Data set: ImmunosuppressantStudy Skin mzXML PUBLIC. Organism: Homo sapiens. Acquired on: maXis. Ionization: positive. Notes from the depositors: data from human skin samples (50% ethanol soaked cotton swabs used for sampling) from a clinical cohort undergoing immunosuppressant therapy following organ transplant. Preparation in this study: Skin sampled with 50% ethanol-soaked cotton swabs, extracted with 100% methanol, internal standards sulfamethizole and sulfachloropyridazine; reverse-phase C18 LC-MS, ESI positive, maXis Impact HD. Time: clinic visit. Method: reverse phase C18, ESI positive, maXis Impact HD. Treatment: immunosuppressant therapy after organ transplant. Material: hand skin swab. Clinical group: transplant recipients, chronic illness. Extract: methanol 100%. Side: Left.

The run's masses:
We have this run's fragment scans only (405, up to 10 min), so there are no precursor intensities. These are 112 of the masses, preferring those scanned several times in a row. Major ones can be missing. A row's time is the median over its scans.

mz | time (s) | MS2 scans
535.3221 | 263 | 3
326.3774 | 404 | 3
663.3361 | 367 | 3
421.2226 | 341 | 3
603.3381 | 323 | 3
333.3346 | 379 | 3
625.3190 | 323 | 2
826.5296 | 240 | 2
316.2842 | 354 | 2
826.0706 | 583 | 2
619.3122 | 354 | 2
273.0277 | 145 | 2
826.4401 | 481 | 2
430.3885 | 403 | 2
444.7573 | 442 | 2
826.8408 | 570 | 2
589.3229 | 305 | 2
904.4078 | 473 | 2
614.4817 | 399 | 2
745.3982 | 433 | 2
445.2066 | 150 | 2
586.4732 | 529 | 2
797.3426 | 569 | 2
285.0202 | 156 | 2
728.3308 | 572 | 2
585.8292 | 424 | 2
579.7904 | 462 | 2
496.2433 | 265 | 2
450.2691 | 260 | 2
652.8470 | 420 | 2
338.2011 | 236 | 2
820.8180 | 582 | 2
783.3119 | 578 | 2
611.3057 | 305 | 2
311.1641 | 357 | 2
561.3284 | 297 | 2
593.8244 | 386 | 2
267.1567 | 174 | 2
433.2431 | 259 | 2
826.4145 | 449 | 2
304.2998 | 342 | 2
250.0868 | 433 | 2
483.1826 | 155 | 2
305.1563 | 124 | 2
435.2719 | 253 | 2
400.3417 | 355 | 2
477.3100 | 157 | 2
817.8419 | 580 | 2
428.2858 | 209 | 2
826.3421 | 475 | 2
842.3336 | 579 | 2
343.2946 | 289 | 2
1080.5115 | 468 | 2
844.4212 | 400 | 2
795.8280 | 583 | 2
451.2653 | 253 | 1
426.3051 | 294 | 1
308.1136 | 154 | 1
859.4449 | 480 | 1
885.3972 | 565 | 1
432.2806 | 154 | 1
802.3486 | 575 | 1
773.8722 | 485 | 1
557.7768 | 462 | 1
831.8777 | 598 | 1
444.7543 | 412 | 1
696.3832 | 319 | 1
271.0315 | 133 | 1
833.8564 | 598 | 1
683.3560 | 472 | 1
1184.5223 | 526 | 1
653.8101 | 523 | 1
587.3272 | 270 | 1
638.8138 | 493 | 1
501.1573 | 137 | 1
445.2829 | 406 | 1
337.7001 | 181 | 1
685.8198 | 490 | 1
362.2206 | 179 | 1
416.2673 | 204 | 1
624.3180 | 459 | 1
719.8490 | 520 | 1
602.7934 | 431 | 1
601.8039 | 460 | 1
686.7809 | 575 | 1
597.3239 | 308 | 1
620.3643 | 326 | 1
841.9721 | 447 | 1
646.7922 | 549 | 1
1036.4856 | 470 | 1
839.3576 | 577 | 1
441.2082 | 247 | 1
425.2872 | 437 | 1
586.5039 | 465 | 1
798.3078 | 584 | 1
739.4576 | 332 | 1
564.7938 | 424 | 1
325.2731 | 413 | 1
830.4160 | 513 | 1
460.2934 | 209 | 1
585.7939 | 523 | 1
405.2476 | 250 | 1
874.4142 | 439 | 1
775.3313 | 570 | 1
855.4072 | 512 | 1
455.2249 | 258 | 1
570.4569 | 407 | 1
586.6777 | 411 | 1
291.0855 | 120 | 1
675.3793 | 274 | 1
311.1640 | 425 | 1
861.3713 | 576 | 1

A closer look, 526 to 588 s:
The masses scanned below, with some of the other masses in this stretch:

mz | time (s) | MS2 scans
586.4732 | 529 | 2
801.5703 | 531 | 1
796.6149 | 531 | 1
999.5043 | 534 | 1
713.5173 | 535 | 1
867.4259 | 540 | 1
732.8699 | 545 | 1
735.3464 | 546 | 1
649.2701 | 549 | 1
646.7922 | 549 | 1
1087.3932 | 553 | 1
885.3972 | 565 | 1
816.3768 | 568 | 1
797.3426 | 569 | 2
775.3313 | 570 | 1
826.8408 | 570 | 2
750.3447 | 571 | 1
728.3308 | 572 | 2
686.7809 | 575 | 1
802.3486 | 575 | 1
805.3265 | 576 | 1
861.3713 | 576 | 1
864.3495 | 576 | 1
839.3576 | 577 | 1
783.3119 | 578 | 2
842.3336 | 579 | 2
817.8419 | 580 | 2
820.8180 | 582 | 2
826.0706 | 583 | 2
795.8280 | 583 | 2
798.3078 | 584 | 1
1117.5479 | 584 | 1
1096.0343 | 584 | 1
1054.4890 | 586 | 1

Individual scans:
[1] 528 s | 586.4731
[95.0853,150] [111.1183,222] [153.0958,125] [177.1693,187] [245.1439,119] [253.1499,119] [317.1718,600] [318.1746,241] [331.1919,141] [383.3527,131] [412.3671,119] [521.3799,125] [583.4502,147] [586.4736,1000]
By mass alone: 95.0853 C7H11+.

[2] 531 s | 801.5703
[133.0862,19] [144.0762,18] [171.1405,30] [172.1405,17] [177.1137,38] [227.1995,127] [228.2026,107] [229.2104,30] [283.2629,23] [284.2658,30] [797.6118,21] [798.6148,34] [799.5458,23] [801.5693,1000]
Tentative composition C42H82NaO12+. A better scan would help confirm this.

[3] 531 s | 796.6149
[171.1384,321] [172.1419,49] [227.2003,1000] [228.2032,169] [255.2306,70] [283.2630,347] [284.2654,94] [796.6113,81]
Likely formula C42H82O12 ([M+NH4]+, ion C42H86NO12+).
Structure candidates for C42H82O12 [M+NH4]+, most likely first: 0.30 CCCCCCCCCCCCCCCC(=O)OCCOCCOCCOCCOCCOCCOCCOCCOCCOC(=O)CCCCCCC | 0.26 CCCCCCCCCCCC(=O)OCCOCCOCCOCCOCCOCCOCCOCCOCCOC(=O)CCCCCCCCCCC | 0.04 CCCCCCCCCCCCCCCC(=O)OCCOCCOCCOCCOCCOCCOCCOCCOCCOC(=O)C(CC)CCCC | 0.40 other
Annotated peaks: 796.6113 = C42H86NO12+ precursor | 283.2630 = C18H35O2+ | 255.2306 = C16H31O2+ | 227.2003 = C14H27O2+ | 171.1384 = C10H19O2+

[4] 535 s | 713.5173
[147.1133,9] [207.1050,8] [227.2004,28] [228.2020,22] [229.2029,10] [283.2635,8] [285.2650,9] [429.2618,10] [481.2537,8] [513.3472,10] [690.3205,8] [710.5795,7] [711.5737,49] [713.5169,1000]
Tentative composition C38H74NaO10+. This ion alone may not settle the call.

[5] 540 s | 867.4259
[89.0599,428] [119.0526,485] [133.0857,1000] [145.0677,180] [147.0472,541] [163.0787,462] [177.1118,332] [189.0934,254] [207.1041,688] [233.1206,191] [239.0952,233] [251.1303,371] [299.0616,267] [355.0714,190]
By mass alone: 89.0599 C4H9O2+.

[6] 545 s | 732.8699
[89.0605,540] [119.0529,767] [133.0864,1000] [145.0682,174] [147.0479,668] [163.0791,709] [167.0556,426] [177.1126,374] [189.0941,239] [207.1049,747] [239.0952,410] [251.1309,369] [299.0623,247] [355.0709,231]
By mass alone: 89.0605 C4H9O2+.

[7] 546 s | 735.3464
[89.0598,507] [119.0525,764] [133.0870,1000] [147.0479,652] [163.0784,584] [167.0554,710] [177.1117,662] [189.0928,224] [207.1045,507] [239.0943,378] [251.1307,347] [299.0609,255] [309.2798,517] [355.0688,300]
By mass alone: 89.0598 C4H9O2+.

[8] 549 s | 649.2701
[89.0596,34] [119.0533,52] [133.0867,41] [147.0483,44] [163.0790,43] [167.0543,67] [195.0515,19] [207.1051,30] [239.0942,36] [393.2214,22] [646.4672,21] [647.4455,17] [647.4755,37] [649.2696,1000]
By mass alone: 89.0596 C4H9O2+.

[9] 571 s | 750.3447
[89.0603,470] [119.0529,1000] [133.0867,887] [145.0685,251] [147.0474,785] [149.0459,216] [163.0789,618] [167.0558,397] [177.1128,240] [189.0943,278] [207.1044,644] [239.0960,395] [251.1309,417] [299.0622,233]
By mass alone: 89.0603 C4H9O2+.

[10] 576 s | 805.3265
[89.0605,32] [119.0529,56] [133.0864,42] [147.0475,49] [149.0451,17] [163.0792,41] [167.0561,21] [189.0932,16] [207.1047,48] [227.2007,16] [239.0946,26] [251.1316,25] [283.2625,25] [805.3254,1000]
By mass alone: 89.0605 C4H9O2+.

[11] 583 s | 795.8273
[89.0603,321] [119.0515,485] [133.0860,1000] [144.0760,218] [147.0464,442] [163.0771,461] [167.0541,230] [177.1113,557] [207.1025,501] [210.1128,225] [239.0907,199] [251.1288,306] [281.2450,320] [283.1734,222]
By mass alone: 144.0760 C5H10N3O2+, 89.0603 C4H9O2+.

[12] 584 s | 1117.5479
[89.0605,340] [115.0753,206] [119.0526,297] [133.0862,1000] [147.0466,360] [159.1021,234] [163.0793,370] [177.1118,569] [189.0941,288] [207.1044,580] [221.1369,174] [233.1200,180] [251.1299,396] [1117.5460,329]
By mass alone: 159.1021 C8H15O3+, 89.0605 C4H9O2+.

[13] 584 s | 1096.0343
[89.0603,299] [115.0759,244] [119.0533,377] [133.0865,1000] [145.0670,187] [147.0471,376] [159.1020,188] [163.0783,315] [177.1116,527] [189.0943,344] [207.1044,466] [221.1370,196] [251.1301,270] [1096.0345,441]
By mass alone: 159.1020 C8H15O3+, 115.0759 C6H11O2+, 89.0603 C4H9O2+.

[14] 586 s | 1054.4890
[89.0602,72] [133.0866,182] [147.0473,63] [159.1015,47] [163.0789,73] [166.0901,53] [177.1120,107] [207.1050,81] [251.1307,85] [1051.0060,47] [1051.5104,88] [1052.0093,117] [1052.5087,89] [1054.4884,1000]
By mass alone: 89.0602 C4H9O2+.

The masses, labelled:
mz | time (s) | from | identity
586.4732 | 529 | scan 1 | no label
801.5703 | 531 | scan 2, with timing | probably [M+Na]+ of the molecule that gives 796.6149 (C42H82O12)
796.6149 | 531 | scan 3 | probably C42H82O12 [M+NH4]+
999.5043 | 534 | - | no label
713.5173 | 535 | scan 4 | tentatively C38H74NaO10+
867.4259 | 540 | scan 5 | no label
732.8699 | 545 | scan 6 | no label
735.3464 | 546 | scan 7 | no label
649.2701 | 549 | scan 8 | no label
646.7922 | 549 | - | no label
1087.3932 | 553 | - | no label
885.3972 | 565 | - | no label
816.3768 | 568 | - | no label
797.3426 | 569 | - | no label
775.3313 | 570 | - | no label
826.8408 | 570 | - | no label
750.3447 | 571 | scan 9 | no label
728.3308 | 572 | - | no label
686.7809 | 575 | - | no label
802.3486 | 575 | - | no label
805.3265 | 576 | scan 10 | no label
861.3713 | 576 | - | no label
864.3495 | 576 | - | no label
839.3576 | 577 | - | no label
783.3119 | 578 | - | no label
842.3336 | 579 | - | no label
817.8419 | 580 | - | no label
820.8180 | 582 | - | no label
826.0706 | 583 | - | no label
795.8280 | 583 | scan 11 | no label
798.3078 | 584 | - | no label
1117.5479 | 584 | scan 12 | no label
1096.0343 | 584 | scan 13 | no label
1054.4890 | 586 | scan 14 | no label

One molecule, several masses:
- At 531 s, 2 masses probably come from one molecule, C42H82O12: 796.6149 [M+NH4]+ and 801.5703 [M+Na]+.